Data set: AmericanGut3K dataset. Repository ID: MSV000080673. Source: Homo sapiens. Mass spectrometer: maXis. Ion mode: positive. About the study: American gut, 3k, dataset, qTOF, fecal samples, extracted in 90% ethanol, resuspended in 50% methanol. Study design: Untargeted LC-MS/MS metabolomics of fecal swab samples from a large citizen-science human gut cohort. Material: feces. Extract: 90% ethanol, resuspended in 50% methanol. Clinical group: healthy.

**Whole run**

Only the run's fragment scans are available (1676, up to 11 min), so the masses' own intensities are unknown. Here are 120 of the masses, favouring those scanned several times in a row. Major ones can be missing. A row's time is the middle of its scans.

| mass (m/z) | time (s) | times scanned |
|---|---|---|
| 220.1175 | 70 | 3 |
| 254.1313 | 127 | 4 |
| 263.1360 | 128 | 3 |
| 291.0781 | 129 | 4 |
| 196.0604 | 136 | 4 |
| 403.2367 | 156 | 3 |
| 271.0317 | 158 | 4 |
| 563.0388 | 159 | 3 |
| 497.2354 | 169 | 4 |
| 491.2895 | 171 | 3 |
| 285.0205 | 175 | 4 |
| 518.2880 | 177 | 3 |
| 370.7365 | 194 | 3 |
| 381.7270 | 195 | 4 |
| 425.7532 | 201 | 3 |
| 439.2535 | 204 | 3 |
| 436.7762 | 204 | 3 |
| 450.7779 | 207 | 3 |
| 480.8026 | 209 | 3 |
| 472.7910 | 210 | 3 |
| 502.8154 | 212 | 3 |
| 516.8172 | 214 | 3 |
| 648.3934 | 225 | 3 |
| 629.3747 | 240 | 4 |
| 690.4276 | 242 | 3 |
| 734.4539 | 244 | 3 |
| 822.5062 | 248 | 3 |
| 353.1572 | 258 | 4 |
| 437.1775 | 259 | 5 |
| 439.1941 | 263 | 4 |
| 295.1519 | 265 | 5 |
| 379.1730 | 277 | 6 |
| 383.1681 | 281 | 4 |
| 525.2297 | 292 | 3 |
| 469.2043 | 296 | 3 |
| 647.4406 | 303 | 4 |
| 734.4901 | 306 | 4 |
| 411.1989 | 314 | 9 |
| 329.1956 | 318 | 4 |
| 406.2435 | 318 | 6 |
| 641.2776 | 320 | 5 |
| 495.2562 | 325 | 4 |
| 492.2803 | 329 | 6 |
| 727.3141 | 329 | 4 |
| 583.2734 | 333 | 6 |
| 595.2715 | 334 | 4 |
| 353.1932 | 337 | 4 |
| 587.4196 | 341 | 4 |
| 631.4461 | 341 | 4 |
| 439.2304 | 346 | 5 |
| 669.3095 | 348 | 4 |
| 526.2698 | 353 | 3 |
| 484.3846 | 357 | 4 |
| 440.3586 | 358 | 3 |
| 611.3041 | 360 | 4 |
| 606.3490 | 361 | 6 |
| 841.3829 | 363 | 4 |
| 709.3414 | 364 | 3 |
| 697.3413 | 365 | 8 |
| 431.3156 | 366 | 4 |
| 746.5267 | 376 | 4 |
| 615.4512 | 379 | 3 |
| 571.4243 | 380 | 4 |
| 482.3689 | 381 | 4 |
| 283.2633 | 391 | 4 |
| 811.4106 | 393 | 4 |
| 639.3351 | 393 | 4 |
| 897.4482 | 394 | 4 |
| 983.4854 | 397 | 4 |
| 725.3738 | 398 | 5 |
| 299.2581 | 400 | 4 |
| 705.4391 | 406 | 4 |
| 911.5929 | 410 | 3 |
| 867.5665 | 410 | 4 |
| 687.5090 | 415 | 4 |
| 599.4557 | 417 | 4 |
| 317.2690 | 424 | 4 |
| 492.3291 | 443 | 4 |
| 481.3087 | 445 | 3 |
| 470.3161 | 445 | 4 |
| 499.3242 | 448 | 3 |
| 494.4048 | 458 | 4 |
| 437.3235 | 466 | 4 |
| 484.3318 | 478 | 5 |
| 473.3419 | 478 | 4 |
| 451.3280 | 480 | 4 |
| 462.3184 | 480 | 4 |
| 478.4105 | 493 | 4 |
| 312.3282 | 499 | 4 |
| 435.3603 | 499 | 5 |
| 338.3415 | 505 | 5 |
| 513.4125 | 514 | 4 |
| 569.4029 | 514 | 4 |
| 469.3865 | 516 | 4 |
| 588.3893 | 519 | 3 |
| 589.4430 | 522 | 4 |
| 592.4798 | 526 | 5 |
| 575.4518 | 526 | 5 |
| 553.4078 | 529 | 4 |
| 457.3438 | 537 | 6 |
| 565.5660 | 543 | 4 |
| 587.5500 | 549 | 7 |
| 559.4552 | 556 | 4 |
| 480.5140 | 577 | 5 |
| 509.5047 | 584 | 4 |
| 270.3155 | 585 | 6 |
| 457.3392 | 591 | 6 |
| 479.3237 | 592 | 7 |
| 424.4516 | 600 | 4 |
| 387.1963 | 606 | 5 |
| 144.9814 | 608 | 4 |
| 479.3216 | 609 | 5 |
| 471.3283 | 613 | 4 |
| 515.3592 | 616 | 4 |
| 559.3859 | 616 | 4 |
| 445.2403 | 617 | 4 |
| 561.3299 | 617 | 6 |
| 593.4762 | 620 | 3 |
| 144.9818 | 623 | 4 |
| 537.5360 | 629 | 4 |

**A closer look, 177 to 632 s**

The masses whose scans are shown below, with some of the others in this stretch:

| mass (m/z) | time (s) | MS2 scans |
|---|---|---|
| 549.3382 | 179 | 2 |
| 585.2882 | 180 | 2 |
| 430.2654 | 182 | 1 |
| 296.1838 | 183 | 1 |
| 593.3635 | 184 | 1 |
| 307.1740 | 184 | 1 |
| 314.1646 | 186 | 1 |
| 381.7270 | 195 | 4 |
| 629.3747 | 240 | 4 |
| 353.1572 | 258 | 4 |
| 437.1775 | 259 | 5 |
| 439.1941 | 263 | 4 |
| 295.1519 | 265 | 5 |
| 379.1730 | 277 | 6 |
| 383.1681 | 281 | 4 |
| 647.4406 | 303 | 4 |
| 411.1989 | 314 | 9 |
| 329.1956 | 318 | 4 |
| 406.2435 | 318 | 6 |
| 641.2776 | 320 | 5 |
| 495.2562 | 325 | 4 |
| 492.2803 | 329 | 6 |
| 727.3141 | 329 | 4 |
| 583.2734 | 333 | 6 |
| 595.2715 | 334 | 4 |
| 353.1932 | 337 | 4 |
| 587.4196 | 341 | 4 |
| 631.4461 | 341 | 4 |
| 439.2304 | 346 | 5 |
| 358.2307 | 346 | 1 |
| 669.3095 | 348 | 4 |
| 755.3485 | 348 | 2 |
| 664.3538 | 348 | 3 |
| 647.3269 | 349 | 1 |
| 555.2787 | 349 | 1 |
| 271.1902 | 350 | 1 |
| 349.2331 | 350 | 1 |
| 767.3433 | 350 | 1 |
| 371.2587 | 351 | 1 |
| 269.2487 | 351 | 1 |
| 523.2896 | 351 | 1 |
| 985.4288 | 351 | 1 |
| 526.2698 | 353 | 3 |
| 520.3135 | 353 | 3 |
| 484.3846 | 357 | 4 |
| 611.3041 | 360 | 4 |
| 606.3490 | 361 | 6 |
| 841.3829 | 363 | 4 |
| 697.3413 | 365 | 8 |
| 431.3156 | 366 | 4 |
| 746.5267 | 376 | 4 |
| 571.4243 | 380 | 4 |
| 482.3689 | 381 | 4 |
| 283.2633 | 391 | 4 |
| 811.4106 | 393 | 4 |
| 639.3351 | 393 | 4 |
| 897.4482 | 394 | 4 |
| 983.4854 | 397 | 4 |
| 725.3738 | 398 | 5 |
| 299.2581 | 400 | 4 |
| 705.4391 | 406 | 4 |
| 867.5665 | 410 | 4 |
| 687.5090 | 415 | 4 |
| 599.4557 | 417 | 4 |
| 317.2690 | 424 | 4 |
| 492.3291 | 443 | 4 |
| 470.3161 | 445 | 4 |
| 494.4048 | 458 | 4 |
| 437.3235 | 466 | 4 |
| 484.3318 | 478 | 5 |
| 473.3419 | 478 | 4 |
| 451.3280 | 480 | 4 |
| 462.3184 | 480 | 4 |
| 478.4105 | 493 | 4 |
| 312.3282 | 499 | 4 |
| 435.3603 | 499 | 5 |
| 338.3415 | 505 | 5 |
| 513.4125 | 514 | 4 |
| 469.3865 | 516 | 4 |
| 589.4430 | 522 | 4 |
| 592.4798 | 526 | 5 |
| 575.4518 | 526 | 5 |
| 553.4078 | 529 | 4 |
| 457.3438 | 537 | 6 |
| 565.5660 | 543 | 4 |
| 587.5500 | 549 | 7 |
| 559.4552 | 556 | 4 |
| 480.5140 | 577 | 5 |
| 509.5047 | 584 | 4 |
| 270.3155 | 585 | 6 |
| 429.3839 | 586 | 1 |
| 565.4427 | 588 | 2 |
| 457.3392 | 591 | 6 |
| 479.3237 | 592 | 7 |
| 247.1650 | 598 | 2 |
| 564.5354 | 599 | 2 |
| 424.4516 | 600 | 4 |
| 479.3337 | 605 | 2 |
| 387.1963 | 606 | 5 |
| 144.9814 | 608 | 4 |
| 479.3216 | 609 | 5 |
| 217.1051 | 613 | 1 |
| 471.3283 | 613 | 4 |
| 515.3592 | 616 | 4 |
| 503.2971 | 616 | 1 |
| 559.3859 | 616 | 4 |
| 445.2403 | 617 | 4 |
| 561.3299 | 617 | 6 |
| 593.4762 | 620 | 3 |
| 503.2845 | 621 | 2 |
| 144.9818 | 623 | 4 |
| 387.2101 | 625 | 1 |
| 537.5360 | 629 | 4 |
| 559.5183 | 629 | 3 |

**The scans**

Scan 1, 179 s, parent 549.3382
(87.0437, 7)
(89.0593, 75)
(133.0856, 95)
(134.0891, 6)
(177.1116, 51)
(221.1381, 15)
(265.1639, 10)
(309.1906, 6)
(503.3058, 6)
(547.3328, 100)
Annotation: By mass alone: 89.0593 C4H9O2+, 87.0437 C4H7O2+. Commonly read as 89.0593 (polyethylene glycol unit), though other structures fit.

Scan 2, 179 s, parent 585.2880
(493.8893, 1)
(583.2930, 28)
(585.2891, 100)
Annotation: Ion formula probably C24H50KO13+. A better scan would help confirm this.

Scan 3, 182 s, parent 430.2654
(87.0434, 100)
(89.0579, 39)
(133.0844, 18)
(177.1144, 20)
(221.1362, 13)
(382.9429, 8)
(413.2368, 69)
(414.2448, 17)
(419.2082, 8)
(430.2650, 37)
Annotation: Ion formula probably C18H40NO10+. This ion alone may not settle the call.
Annotated peaks:
- 430.2650 C18H40NO10+ (precursor)
- 413.2368 C18H37O10+ loss of NH3
- 87.0434 C4H7O2+

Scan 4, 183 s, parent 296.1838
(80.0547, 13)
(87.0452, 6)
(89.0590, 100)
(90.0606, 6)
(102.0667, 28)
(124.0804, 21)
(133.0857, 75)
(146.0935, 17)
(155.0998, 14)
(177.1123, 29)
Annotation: By mass alone: 89.0590 C4H9O2+. Commonly read as 89.0590 (polyethylene glycol unit), though other structures fit. Formula candidates: C16H26NO4+, score 0.27.

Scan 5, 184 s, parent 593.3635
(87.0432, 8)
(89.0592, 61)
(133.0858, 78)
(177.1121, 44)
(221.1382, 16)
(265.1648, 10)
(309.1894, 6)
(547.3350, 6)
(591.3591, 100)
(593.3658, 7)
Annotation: By mass alone: 89.0592 C4H9O2+, 87.0432 C4H7O2+. Commonly read as 89.0592 (polyethylene glycol unit), though other structures fit.

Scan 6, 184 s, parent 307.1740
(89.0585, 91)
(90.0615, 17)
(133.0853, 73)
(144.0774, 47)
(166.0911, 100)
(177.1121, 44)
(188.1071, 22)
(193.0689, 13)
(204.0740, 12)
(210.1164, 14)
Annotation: By mass alone: 89.0585 C4H9O2+. Commonly read as 89.0585 (polyethylene glycol unit), though other structures fit.

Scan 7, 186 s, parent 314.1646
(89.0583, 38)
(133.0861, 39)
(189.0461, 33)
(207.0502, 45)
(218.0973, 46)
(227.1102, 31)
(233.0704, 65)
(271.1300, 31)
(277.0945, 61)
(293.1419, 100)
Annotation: Not annotated.

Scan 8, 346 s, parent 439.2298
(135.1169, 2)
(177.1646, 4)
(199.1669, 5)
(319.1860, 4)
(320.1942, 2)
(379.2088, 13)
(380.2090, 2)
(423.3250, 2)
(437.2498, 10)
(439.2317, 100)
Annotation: The ion is C21H36NaO8+. A better scan would help confirm this.

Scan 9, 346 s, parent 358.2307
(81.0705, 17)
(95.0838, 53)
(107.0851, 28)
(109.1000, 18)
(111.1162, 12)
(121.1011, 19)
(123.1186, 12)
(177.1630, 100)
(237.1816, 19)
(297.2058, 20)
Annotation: By mass alone: 121.1011 C9H13+, 111.1162 C8H15+, 107.0851 C8H11+, 81.0705 C6H9+.

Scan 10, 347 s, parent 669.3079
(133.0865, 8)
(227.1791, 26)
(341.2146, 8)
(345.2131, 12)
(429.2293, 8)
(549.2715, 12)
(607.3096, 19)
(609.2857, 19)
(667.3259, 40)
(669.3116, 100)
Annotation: Ion formula probably C31H50NaO14+.
Annotated peaks:
- 669.3116 C31H50NaO14+ (precursor)
- 609.2857 C29H46NaO12+ loss of C2H4O2
- 607.3096 C30H48NaO11+ loss of CH2O3
- 549.2715 C29H41O10+
- 341.2146 C15H33O8+
- 227.1791 C17H23+

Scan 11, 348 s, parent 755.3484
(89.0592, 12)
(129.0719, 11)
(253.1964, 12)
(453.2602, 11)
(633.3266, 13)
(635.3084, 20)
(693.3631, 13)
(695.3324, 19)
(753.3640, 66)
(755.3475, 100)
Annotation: Ion formula probably C35H56NaO16+. This ion alone may not settle the call.

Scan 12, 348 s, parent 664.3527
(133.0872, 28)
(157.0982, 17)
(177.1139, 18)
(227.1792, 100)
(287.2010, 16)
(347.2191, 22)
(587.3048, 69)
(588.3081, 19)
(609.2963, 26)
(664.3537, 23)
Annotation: Ion formula probably C31H54NO14+. This ion alone may not settle the call.
Annotated peaks:
- 664.3537 C31H54NO14+ (precursor)
- 609.2963 C27H47NO14+•
- 587.3048 C29H47O12+ loss of C2H7NO2
- 347.2191 C21H31O4+
- 287.2010 C19H27O2+
- 227.1792 C17H23+

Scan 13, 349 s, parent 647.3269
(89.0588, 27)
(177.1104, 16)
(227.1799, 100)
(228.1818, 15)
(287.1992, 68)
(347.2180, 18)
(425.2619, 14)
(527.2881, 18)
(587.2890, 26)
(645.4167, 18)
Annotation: Ion formula probably C31H51O14+. This ion alone may not settle the call.
Annotated peaks:
- 287.1992 C19H27O2+
- 227.1799 C17H23+
- 89.0588 C4H9O2+

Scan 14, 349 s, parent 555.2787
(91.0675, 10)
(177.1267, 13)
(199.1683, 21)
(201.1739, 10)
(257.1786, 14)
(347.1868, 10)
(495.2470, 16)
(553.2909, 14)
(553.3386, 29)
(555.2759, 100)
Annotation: Ion formula probably C26H44NaO11+. A better scan would help confirm this.

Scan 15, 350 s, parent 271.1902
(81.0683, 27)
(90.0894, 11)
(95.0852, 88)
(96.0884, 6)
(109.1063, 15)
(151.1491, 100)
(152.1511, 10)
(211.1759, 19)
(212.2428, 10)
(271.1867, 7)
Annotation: Ion formula probably C15H27O4+. A better scan would help confirm this.

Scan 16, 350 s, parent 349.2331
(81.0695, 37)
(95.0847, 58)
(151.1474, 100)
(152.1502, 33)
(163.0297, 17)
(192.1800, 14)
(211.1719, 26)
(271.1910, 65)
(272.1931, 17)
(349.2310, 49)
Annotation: By mass alone: 151.1474 C11H19+, 95.0847 C7H11+, 81.0695 C6H9+. Formula candidates: C16H33N2O6+, score 0.26.

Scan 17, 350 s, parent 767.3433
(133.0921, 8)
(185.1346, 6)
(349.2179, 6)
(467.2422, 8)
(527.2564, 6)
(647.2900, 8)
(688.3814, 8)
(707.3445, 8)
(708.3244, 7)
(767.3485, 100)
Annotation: Ion formula probably C36H56NaO16+. A better scan would help confirm this.

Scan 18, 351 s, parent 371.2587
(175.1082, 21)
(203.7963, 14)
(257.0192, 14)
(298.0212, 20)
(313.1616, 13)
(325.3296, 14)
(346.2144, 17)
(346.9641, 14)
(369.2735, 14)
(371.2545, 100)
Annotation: The ion is C24H35O3+. A better scan would help confirm this.

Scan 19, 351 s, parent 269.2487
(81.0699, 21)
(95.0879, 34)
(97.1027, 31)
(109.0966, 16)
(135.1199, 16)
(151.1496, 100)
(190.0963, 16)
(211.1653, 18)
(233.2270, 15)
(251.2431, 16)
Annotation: The ion is C17H33O2+. A better scan would help confirm this. Some main peaks are unassigned, so the spectrum may be mixed.

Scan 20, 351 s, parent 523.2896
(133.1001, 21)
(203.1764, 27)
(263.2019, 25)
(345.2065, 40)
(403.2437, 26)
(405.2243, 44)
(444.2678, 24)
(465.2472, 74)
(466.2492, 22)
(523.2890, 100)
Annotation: Likely formula C26H44O9 ([M+Na]+, ion C26H44NaO9+).

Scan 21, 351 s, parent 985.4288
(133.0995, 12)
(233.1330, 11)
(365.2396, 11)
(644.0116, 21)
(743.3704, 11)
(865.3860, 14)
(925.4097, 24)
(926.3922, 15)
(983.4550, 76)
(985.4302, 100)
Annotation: Mass differences fit C2H4O2 to 925.4097.

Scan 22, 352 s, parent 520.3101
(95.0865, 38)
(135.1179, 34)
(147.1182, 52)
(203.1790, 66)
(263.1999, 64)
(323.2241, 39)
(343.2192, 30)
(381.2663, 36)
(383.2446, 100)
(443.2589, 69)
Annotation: The ion is C25H46NO10+. A better scan would help confirm this.

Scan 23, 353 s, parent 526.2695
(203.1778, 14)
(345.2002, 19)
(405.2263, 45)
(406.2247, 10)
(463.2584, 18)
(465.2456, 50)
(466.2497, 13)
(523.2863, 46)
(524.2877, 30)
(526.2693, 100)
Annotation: Not annotated.

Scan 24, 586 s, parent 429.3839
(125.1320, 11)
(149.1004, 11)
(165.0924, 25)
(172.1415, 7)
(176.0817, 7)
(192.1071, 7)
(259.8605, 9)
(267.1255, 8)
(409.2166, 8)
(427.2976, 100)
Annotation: By mass alone: 125.1320 C9H17+.

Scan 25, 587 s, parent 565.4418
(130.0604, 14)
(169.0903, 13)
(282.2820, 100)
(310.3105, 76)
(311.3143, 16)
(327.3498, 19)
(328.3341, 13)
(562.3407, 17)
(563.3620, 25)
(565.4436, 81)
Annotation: Ion formula probably C32H62NaO6+. This ion alone may not settle the call.

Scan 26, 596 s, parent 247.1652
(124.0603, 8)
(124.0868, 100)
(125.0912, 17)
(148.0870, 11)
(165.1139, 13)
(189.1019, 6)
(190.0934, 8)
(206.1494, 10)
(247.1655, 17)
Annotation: Ion formula probably C12H19N6+. A better scan would help confirm this.
Annotated peaks:
- 247.1655 C12H19N6+ (precursor)
- 165.1139 C8H13N4+ loss of C4H6N2
- 148.0870 C8H10N3+ loss of C4H9N3
- 124.0868 C6H10N3+ loss of C6H9N3

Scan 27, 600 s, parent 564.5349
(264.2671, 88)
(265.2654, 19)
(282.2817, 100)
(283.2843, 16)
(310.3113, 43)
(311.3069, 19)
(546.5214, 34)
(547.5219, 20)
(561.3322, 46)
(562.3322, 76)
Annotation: The ion is C36H70NO3+. A better scan would help confirm this.

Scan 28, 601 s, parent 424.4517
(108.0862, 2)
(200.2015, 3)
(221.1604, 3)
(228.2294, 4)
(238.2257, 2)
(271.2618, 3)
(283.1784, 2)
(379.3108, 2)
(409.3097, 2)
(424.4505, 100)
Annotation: Ion formula probably C28H58NO+. A better scan would help confirm this.

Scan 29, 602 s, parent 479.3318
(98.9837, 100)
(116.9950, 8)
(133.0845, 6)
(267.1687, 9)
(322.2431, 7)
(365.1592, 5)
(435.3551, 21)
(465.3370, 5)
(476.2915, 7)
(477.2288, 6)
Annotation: Ion formula probably C26H48NaO6+. A better scan would help confirm this.

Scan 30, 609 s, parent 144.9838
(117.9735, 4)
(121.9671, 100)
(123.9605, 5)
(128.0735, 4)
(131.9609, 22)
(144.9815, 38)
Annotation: Ion formula probably C5H2N2NaS+. A better scan would help confirm this. Some main peaks are unassigned, so the spectrum may be mixed.

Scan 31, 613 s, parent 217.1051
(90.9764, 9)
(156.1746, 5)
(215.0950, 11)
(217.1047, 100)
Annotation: Reads as inorganic or metal-containing ion. A better scan would help confirm this.

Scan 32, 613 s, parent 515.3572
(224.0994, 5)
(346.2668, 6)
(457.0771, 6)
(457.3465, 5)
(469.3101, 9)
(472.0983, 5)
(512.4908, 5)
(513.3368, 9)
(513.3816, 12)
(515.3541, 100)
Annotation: Ion formula probably C28H51O8+. A better scan would help confirm this.

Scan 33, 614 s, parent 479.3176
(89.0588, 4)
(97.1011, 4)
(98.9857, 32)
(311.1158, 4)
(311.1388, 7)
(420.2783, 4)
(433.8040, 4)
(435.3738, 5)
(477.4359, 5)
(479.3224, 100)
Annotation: By mass alone: 97.1011 C7H13+, 89.0588 C4H9O2+.

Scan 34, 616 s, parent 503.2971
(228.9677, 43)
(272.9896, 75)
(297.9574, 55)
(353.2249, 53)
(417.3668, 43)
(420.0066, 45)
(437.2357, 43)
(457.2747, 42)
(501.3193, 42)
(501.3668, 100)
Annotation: Ion formula probably C27H44NaO7+. A better scan would help confirm this.

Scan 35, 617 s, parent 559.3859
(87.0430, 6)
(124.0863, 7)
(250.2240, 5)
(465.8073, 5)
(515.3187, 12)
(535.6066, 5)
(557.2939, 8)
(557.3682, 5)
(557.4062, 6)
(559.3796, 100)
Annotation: By mass alone: 124.0863 C6H10N3+, 87.0430 C4H7O2+.

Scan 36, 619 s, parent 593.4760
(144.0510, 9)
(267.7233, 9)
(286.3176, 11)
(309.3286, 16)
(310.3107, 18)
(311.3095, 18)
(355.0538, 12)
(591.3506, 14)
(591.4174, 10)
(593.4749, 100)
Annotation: Ion formula probably C36H65O6+. A better scan would help confirm this.

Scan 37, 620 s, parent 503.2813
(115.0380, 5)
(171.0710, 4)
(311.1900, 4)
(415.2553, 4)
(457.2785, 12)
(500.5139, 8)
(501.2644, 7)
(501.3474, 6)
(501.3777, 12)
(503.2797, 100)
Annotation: By mass alone: 115.0380 C5H7O3+.

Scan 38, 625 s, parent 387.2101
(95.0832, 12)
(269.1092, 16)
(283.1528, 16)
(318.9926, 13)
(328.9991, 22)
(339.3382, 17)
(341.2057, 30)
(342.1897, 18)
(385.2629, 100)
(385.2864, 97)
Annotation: Ion formula probably C22H31N2O2S+. A better scan would help confirm this.

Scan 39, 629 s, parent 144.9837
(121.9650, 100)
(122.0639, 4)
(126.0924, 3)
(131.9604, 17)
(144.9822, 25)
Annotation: Ion formula probably C5H2N2NaS+. A better scan would help confirm this. Some main peaks are unassigned, so the spectrum may be mixed.

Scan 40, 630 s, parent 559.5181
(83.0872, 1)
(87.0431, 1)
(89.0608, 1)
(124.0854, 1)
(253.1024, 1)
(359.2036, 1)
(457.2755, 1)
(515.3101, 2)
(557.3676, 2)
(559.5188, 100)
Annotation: Ion formula probably C34H68N2NaO2+. This ion alone may not settle the call.

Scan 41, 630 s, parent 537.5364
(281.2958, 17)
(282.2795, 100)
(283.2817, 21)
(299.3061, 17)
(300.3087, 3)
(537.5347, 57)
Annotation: [M+H]+ of C34H68N2O2; a weak lead is N-[2-(hexadecanoylamino)ethyl]hexadecanamide, CCCCCCCCCCCCCCCC(=O)NCCNC(=O)CCCCCCCCCCCCCCC or something close to it. Class: Fatty Acyls.
Annotated peaks:
- 537.5347 C34H69N2O2+ (precursor)
- 299.3061 C18H39N2O+
- 282.2795 C18H36NO+
- 281.2958 C18H37N2+

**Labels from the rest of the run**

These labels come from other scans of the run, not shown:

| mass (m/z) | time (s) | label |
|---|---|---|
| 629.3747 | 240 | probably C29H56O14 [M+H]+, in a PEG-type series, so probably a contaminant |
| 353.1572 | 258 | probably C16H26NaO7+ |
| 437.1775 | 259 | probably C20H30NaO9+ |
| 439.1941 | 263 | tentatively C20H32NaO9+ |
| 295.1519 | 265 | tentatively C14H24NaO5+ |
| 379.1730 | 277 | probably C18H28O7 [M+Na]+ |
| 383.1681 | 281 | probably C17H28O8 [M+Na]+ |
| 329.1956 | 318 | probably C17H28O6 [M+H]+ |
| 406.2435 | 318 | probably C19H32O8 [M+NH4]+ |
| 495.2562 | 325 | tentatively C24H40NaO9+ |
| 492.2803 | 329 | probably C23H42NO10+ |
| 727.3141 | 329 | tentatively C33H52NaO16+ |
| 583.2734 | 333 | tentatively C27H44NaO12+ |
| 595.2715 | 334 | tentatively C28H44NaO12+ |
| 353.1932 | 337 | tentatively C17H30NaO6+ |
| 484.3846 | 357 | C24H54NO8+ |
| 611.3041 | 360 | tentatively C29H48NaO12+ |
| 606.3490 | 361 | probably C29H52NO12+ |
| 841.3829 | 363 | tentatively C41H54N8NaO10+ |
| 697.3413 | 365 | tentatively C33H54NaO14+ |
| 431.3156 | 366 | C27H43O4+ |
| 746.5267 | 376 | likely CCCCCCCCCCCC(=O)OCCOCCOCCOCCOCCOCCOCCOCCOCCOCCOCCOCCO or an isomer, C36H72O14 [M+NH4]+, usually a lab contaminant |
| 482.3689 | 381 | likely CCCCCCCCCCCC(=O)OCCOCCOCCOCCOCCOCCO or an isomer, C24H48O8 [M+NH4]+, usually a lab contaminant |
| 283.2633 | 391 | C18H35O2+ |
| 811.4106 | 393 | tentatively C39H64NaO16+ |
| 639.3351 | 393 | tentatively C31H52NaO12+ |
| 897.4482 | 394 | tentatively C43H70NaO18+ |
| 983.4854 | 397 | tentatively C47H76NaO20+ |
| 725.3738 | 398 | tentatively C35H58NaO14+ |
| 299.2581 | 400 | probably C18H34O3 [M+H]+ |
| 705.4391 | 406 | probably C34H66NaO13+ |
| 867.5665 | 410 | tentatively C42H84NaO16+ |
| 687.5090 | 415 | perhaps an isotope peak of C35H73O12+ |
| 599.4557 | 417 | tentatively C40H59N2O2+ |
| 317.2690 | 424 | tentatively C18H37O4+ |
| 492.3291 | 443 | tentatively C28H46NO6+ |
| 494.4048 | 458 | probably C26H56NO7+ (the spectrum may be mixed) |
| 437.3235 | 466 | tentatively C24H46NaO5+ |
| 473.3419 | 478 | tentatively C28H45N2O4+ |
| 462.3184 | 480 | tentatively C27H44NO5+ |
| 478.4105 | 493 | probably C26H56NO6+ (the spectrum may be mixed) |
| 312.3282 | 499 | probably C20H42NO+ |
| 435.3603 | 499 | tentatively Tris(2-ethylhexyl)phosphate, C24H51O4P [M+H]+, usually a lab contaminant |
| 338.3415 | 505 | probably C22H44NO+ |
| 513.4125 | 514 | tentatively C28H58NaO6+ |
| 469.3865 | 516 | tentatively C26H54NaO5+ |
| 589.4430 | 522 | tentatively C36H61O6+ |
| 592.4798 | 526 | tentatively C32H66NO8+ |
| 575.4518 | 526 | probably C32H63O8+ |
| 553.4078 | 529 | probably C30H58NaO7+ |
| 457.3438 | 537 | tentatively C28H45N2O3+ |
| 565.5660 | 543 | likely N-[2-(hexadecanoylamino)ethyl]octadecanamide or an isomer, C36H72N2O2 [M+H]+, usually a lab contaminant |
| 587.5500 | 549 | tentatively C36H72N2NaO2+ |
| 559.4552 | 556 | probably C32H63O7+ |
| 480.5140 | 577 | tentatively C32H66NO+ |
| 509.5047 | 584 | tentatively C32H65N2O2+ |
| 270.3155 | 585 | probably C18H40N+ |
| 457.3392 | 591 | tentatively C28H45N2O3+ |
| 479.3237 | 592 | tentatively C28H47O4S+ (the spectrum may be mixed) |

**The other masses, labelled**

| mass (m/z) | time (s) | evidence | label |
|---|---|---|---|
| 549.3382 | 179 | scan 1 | unlabelled |
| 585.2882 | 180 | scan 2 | tentatively C24H50KO13+ |
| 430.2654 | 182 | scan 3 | tentatively C18H40NO10+ |
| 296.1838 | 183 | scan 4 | unlabelled |
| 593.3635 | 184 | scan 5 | unlabelled |
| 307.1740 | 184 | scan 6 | unlabelled |
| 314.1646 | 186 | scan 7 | unlabelled |
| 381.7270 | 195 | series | likely a PEG-type polymer or detergent, in a series with steps of C2H4O |
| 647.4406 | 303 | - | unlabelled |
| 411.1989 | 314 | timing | probably [M+Na]+ of the molecule that gives 406.2435 (C19H32O8) |
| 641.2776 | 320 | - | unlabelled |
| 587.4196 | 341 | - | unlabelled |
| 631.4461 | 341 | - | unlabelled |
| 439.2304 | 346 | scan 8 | probably C21H36NaO8+ |
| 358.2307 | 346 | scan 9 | unlabelled |
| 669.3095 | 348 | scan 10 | tentatively C31H50NaO14+ |
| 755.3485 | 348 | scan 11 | tentatively C35H56NaO16+ |
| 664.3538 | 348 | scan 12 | tentatively C31H54NO14+ |
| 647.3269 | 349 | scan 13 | tentatively C31H51O14+ |
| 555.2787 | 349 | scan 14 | tentatively C26H44NaO11+ |
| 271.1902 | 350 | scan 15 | tentatively C15H27O4+ |
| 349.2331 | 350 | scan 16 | unlabelled |
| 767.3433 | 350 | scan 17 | tentatively C36H56NaO16+ |
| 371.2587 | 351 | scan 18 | probably C24H35O3+ |
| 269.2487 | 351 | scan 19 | probably C17H33O2+ (the spectrum may be mixed) |
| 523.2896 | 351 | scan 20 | probably C26H44O9 [M+Na]+ |
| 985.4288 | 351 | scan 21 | unlabelled |
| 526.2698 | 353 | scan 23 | unlabelled |
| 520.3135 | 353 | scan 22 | probably C25H46NO10+ |
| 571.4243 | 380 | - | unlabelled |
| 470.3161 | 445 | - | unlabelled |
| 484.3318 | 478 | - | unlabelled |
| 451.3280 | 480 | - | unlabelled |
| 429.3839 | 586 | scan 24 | unlabelled |
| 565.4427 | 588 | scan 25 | tentatively C32H62NaO6+ |
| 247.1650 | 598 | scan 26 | tentatively C12H19N6+ |
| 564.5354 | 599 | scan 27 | probably C36H70NO3+ |
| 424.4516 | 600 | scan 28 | tentatively C28H58NO+ |
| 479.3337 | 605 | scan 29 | tentatively C26H48NaO6+ |
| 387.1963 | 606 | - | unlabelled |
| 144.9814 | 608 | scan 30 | tentatively C5H2N2NaS+ (the spectrum may be mixed) |
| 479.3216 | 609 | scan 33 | unlabelled |
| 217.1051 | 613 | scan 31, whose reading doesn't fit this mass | unlabelled |
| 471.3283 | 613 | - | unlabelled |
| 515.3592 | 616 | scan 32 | tentatively C28H51O8+ |
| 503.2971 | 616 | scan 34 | tentatively C27H44NaO7+ |
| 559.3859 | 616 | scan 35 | unlabelled |
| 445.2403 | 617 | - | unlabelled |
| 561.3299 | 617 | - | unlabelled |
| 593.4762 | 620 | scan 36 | tentatively C36H65O6+ |
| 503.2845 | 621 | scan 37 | unlabelled |
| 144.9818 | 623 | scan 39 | tentatively C5H2N2NaS+ (the spectrum may be mixed) |
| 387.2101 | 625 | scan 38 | tentatively C22H31N2O2S+ |
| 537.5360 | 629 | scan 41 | tentatively N-[2-(hexadecanoylamino)ethyl]hexadecanamide or an isomer, C34H68N2O2 [M+H]+, usually a lab contaminant |
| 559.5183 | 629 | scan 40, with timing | probably [M+Na]+ of the molecule that gives 537.5360 (tentatively N-[2-(hexadecanoylamino)ethyl]hexadecanamide or an isomer), usually a lab contaminant |

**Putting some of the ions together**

- At 318 s, 2 masses probably come from one molecule, C19H32O8: 406.2435 [M+NH4]+ and 411.1989 [M+Na]+.
- At 629 s, 2 masses probably come from one molecule, tentatively N-[2-(hexadecanoylamino)ethyl]hexadecanamide or an isomer (C34H68N2O2), usually a lab contaminant: 537.5360 [M+H]+ and 559.5183 [M+Na]+.